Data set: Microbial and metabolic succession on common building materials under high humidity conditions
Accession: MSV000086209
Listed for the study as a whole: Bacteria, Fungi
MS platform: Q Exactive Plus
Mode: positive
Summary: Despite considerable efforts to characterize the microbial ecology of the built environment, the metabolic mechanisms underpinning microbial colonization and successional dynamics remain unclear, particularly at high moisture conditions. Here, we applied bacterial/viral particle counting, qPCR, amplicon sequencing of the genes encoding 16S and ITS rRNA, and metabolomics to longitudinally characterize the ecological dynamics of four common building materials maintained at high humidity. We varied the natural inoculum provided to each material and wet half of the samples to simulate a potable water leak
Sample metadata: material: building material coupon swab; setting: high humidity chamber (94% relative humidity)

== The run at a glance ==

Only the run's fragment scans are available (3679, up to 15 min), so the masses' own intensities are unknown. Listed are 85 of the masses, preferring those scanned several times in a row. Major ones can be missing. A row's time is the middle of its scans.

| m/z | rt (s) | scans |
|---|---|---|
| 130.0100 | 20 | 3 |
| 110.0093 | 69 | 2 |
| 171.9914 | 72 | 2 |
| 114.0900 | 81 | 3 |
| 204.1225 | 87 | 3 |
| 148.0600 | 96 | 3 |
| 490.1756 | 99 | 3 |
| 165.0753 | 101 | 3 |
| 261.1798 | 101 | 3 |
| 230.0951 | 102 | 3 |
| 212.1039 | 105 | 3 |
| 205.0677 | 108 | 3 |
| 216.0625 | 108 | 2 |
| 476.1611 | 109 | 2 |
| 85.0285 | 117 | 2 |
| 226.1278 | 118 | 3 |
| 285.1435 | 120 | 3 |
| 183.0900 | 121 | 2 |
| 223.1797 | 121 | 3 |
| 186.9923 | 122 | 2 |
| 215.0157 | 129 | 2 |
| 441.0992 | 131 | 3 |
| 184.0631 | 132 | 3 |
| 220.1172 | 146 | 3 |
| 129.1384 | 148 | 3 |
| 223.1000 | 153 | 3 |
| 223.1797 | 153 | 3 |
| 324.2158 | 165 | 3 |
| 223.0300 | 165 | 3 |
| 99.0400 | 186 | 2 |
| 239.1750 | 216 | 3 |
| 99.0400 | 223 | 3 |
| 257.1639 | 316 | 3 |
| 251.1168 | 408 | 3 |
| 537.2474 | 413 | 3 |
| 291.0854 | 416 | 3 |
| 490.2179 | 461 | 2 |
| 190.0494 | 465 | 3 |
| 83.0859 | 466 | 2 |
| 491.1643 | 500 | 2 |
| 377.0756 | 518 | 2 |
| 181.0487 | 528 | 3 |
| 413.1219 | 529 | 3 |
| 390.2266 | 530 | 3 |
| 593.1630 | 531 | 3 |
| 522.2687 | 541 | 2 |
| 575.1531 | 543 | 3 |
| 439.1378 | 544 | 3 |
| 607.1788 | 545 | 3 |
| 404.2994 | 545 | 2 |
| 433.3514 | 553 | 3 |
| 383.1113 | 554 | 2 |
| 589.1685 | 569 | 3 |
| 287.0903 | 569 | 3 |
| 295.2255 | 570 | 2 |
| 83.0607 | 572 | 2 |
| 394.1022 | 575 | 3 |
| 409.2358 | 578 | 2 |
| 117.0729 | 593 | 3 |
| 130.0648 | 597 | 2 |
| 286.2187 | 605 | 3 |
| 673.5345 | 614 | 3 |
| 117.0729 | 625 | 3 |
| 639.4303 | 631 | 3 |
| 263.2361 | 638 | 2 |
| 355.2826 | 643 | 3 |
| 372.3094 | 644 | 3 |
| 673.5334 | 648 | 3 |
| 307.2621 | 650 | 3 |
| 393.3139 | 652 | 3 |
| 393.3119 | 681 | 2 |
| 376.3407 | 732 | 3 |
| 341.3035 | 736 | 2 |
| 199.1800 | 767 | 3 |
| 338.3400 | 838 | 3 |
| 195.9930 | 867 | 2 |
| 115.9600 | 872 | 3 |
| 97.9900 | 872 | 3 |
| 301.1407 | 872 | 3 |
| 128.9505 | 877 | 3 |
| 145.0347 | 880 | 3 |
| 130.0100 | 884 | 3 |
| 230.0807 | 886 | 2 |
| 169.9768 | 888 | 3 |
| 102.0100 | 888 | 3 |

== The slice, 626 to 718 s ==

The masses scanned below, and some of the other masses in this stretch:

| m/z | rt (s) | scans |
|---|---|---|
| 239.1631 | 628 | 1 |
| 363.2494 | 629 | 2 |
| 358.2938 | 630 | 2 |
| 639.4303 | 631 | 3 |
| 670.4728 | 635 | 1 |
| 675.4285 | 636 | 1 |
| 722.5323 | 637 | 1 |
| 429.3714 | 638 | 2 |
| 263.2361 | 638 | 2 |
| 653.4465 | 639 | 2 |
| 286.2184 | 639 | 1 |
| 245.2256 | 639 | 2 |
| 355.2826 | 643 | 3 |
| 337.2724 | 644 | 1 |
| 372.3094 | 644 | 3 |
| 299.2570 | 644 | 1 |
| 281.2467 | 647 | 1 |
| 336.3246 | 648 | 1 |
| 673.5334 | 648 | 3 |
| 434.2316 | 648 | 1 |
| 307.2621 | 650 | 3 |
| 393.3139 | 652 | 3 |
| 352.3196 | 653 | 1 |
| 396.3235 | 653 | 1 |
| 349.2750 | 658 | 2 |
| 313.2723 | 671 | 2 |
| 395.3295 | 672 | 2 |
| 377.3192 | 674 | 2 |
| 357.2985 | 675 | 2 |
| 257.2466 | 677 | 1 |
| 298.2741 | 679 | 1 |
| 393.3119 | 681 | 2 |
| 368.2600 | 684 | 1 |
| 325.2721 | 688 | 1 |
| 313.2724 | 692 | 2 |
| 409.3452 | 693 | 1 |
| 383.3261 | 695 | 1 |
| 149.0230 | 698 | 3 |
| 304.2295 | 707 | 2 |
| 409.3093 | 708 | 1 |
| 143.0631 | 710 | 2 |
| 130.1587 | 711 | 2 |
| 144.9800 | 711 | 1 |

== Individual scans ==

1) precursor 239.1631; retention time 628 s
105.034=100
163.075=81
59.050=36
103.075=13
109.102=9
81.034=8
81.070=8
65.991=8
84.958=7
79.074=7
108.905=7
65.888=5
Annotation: C14H23O3+; most likely C14H22O3 as [M+H]+. No structure assigned. Estimated probability 0.73.
Assigned peaks:
109.102 C8H13+
105.034 C7H5O+
103.075 C5H11O2+
81.070 C6H9+
81.034 C5H5O+
59.050 C3H7O+

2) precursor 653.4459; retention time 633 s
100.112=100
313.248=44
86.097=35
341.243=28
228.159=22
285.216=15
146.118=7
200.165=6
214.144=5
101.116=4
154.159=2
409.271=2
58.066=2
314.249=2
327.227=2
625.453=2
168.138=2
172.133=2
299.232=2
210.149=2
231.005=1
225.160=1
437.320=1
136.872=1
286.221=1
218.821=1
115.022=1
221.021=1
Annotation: [M+H]+ of C34H60N4O8; a weak lead is Sporidesmolide II, CCC(C)C1N=C(O)C(C(C)C)OC(=O)C(CC(C)C)N(C)C(=O)C(C(C)C)N=C(O)C(C(C)C)OC(=O)C(CC(C)C)N=C1O or something close to it. Estimated probability 0.61.
Assigned peaks:
341.243 C18H33N2O4+
313.248 C17H33N2O3+
285.216 C15H29N2O3+
228.159 C12H22NO3+
214.144 C11H20NO3+
200.165 C11H22NO2+
146.118 C7H16NO2+
100.112 C6H14N+
86.097 C5H12N+

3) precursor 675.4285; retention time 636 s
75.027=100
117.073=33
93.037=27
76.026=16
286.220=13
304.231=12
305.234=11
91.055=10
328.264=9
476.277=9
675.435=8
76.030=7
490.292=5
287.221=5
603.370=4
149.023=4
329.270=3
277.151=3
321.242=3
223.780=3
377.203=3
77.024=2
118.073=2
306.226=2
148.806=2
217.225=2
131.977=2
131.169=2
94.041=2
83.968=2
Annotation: Comes out with scan 2, and the two masses fit one molecule, C34H60N4O8, as [M+H]+ there and [M+Na]+ here. So this ion is probably C34H60N4NaO8+.

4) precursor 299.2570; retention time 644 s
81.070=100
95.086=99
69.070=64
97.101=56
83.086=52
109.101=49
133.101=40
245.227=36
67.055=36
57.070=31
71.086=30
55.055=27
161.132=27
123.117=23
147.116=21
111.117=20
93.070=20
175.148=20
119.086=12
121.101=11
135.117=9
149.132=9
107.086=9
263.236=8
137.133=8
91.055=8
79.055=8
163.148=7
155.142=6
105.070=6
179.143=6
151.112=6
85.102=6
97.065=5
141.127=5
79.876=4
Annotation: Ion formula C18H35O3+; adduct and structure open. Estimated probability 1.00.
Assigned peaks:
263.236 C18H31O+ loss of 2 H2O
245.227 C18H29+ loss of 3 H2O
163.148 C12H19+
161.132 C12H17+
151.112 C10H15O+
149.132 C11H17+
147.116 C11H15+
141.127 C9H17O+
137.133 C10H17+
135.117 C10H15+
133.101 C10H13+
123.117 C9H15+
121.101 C9H13+
119.086 C9H11+
111.117 C8H15+
109.101 C8H13+
107.086 C8H11+
105.070 C8H9+
97.101 C7H13+
97.065 C6H9O+
95.086 C7H11+
93.070 C7H9+
91.055 C7H7+
85.102 C6H13+
83.086 C6H11+
81.070 C6H9+
79.055 C6H7+
71.086 C5H11+
69.070 C5H9+
67.055 C5H7+
57.070 C4H9+
55.055 C4H7+

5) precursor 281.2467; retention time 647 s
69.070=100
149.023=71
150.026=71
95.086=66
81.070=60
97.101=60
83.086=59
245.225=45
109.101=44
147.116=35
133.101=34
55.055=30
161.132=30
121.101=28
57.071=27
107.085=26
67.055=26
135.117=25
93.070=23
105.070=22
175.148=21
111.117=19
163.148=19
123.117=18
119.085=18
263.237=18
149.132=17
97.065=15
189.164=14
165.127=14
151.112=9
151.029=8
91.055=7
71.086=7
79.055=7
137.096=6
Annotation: Ion formula C18H33O2+; adduct and structure open. Estimated probability 0.99. Class: Fatty Acyls.
Assigned peaks:
263.237 C18H31O+ loss of H2O
245.225 C18H29+ loss of 2 H2O
165.127 C11H17O+
163.148 C12H19+
151.112 C10H15O+
149.132 C11H17+
147.116 C11H15+
137.096 C9H13O+
135.117 C10H15+
133.101 C10H13+
123.117 C9H15+
121.101 C9H13+
119.085 C9H11+
111.117 C8H15+
109.101 C8H13+
107.085 C8H11+
105.070 C8H9+
97.101 C7H13+
97.065 C6H9O+
95.086 C7H11+
93.070 C7H9+
91.055 C7H7+
83.086 C6H11+
81.070 C6H9+
79.055 C6H7+
71.086 C5H11+
69.070 C5H9+
67.055 C5H7+
57.071 C4H9+
55.055 C4H7+

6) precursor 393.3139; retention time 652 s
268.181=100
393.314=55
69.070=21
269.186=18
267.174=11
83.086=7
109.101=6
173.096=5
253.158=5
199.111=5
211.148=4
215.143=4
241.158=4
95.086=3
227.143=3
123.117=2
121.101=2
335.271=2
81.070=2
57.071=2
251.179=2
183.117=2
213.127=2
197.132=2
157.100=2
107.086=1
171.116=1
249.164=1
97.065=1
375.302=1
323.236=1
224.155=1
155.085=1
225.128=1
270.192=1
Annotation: Ion formula C28H41O+; adduct and structure open. Estimated probability 0.95.
Assigned peaks:
393.314 C28H41O+ (precursor)
268.181 C19H24O+•
267.174 C19H23O+
253.158 C18H21O+
211.148 C16H19+
199.111 C14H15O+
173.096 C12H13O+
109.101 C8H13+
83.086 C6H11+
69.070 C5H9+

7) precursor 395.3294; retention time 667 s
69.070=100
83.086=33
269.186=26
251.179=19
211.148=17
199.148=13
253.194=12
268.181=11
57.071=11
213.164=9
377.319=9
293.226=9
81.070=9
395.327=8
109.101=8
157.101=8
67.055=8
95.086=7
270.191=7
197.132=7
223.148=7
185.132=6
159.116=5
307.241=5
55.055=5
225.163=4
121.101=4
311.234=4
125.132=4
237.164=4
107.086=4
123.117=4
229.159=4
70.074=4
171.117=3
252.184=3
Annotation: Ion formula C28H43O+; adduct and structure open. Estimated probability 1.00. Class: Steroids and steroid derivatives.
Assigned peaks:
395.327 C28H43O+ (precursor)
377.319 C28H41+ loss of H2O
307.241 C23H31+ loss of C5H12O
293.226 C22H29+
268.181 C19H24O+•
253.194 C19H25+
251.179 C19H23+
237.164 C18H21+
225.163 C17H21+
223.148 C17H19+
213.164 C16H21+
211.148 C16H19+
199.148 C15H19+
197.132 C15H17+
185.132 C14H17+
159.116 C12H15+
157.101 C12H13+
125.132 C9H17+
121.101 C9H13+
109.101 C8H13+
107.086 C8H11+
95.086 C7H11+
83.086 C6H11+
81.070 C6H9+
69.070 C5H9+
67.055 C5H7+
57.071 C4H9+
55.055 C4H7+

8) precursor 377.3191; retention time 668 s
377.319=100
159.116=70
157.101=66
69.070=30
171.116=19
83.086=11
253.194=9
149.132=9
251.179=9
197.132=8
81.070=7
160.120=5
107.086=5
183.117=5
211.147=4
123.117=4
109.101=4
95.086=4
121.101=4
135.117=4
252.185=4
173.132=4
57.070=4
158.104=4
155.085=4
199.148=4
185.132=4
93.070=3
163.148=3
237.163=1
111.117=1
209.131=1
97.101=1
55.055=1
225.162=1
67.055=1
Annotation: Ion formula C28H41+; adduct and structure open. Estimated probability 0.99.
Candidates for C28H44O2 [M+H-2H2O]+, with the chance of each:
CC1=C(C=CC2=CCCC3(C)C2CCC3C(C)C=CC(C)C(C)C)CC(O)CC1O: 6%
CC(C)C(C)C=CC(C)C1CCC2C3=C(CCC21C)C1(C)CCC(O)CC1(O)C=C3 (in silico): 5%
other: 89%
Assigned peaks:
377.319 C28H41+ (precursor)
253.194 C19H25+
251.179 C19H23+
211.147 C16H19+
199.148 C15H19+
197.132 C15H17+
185.132 C14H17+
183.117 C14H15+
173.132 C13H17+
171.116 C13H15+
159.116 C12H15+
157.101 C12H13+
155.085 C12H11+
149.132 C11H17+
135.117 C10H15+
123.117 C9H15+
121.101 C9H13+
109.101 C8H13+
107.086 C8H11+
95.086 C7H11+
93.070 C7H9+
83.086 C6H11+
81.070 C6H9+
69.070 C5H9+
57.070 C4H9+

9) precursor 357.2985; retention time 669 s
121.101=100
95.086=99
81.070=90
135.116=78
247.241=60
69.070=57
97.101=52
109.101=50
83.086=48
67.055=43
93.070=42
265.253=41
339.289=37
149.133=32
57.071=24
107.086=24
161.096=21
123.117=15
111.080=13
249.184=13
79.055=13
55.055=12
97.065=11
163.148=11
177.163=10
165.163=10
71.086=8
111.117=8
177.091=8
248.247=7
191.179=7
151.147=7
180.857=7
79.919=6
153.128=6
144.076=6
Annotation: [M+H]+ of MG 18:1, C21H40O4. Estimated probability 0.96.
Assigned peaks:
339.289 C21H39O3+ loss of H2O
265.253 C18H33O+ loss of C3H8O3
247.241 C18H31+
191.179 C14H23+
177.163 C13H21+
165.163 C12H21+
163.148 C12H19+
161.096 C11H13O+
153.128 C10H17O+
149.133 C11H17+
135.116 C10H15+
123.117 C9H15+
121.101 C9H13+
111.117 C8H15+
111.080 C7H11O+
109.101 C8H13+
107.086 C8H11+
97.101 C7H13+
97.065 C6H9O+
95.086 C7H11+
93.070 C7H9+
83.086 C6H11+
81.070 C6H9+
79.055 C6H7+
71.086 C5H11+
69.070 C5H9+
67.055 C5H7+
57.071 C4H9+
55.055 C4H7+

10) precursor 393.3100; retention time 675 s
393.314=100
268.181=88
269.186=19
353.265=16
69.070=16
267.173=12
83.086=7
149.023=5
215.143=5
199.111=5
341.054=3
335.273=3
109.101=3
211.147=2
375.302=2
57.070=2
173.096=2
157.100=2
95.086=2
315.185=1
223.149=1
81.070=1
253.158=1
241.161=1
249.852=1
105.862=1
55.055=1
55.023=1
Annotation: Tentative formulas, best first: C23H41N2O3+ 0.72. The first would be C23H40N2O3 as [M+H]+. Under C23H41N2O3+: peaks explained: 215.143 C15H19O+, 199.111 C14H15O+, 149.023 C8H5O3+, 83.086 C6H11+, 69.070 C5H9+. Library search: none.

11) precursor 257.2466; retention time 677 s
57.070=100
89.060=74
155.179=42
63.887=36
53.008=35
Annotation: C16H33O2+; most likely C16H32O2 as [M+H]+. No structure assigned. Estimated probability 0.80.
Assigned peaks:
155.179 C11H23+
57.070 C4H9+

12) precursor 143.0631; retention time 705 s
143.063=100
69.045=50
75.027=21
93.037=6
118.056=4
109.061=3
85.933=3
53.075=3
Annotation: C6H11N2S+; most likely C6H10N2S as [M+H]+. No structure assigned. A better scan would help confirm this. Estimated probability 0.81.
Candidates for C6H10N2S [M+H]+, with the chance of each:
3-imidazol-1-ylpropane-1-thiol, SCCCn1ccnc1: 23%
other: 77%
Assigned peaks:
143.063 C6H11N2S+ (precursor)
75.027 C3H7S+ loss of C3H4N2
69.045 C3H5N2+ loss of C3H6S

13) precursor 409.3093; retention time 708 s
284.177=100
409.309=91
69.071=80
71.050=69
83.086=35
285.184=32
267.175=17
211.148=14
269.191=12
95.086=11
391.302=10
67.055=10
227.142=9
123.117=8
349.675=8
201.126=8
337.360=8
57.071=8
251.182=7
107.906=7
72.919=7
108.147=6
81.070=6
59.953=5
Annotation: Ion formula probably C28H41O2+. Estimated probability 0.69.
Assigned peaks:
409.309 C28H41O2+ (precursor)
285.184 C19H25O2+
284.177 C19H24O2+•
269.191 C19H25O+
267.175 C19H23O+
227.142 C16H19O+
211.148 C16H19+
123.117 C9H15+
95.086 C7H11+
83.086 C6H11+
81.070 C6H9+
71.050 C4H7O+
69.071 C5H9+
67.055 C5H7+
57.071 C4H9+

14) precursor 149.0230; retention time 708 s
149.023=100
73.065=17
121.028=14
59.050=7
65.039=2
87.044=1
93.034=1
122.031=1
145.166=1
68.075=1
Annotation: Ion formula C8H5O3+; adduct and structure open. A better scan would help confirm this.

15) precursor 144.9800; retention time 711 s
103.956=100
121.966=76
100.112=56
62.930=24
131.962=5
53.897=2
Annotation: Likely inorganic or metal-containing ion. Estimated probability 0.80.

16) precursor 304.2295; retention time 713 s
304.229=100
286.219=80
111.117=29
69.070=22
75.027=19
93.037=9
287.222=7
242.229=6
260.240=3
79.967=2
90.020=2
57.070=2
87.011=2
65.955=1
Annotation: Neutral losses: H2O to 286.219. Tentative formulas, best first: C16H34NO2S+ 0.63. The first would be C16H33NO2S as [M+H]+. Under C16H34NO2S+: assigned product ions: 286.219 C16H32NOS+, 111.117 C8H15+, 93.037 C3H9OS+, 75.027 C3H7S+, 69.070 C5H9+. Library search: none.

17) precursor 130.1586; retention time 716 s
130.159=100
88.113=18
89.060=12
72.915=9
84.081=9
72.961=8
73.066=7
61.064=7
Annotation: Ion formula C8H20N+; adduct and structure open.

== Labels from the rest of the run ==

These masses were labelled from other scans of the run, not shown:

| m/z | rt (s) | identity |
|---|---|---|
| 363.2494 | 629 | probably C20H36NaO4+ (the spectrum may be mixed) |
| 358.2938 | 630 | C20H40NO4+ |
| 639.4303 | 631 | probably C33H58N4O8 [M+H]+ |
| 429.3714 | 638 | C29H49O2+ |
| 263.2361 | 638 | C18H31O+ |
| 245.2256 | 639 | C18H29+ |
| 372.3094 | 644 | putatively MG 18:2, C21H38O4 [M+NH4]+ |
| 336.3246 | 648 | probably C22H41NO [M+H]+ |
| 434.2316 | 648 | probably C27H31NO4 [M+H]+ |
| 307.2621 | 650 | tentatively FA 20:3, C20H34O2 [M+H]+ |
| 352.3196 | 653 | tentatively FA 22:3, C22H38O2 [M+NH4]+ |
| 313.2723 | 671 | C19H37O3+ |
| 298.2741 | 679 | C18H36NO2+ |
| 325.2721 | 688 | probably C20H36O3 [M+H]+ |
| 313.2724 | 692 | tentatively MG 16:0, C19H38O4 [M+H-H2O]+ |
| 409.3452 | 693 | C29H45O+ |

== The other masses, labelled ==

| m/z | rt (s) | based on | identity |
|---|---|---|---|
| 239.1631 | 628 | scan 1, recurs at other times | probably C14H22O3 [M+H]+ (perhaps background, or a peak's tail) |
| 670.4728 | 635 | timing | probably [M+NH4]+ of the molecule that gives 653.4465 (tentatively Sporidesmolide II or an isomer) |
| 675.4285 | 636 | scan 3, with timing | probably [M+Na]+ of the molecule that gives 653.4465 (tentatively Sporidesmolide II or an isomer) |
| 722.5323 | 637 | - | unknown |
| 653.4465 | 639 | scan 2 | tentatively Sporidesmolide II or an isomer, C34H60N4O8 [M+H]+ |
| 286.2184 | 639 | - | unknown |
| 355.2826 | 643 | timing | probably [M+H]+ of the molecule that gives 372.3094 (putatively MG 18:2) |
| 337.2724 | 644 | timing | probably [M+H-H2O]+ of the molecule that gives 372.3094 (putatively MG 18:2) |
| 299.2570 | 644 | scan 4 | C18H35O3+ |
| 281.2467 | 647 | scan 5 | C18H33O2+ |
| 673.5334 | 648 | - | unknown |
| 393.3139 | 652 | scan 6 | C28H41O+ |
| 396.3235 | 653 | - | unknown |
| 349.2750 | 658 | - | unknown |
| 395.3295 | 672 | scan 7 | C28H43O+ |
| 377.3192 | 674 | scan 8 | C28H41+ |
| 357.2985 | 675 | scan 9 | MG 18:1, C21H40O4 [M+H]+ |
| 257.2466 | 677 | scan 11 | probably C16H32O2 [M+H]+ |
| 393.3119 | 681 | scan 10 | unknown |
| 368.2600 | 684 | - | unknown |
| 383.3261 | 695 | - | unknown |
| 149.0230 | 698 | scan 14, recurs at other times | probably C8H5O3+ (perhaps background, or a peak's tail) |
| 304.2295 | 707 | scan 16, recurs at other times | unknown (perhaps background, or a peak's tail) |
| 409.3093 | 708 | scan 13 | tentatively C28H41O2+ |
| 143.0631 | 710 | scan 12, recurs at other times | probably C6H10N2S [M+H]+ (perhaps background, or a peak's tail) |
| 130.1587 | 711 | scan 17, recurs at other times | probably C8H20N+ (perhaps background, or a peak's tail) |
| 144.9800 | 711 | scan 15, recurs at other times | probably an inorganic or metal-containing ion (perhaps background, or a peak's tail) |

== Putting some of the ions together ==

- At 639 s, 3 masses probably come from one molecule, tentatively Sporidesmolide II or an isomer (C34H60N4O8): 653.4465 [M+H]+, 675.4285 [M+Na]+ and 670.4728 [M+NH4]+.
- At 644 s, 3 masses probably come from one molecule, putatively MG 18:2 (C21H38O4): 372.3094 [M+NH4]+, 355.2826 [M+H]+ and 337.2724 [M+H-H2O]+.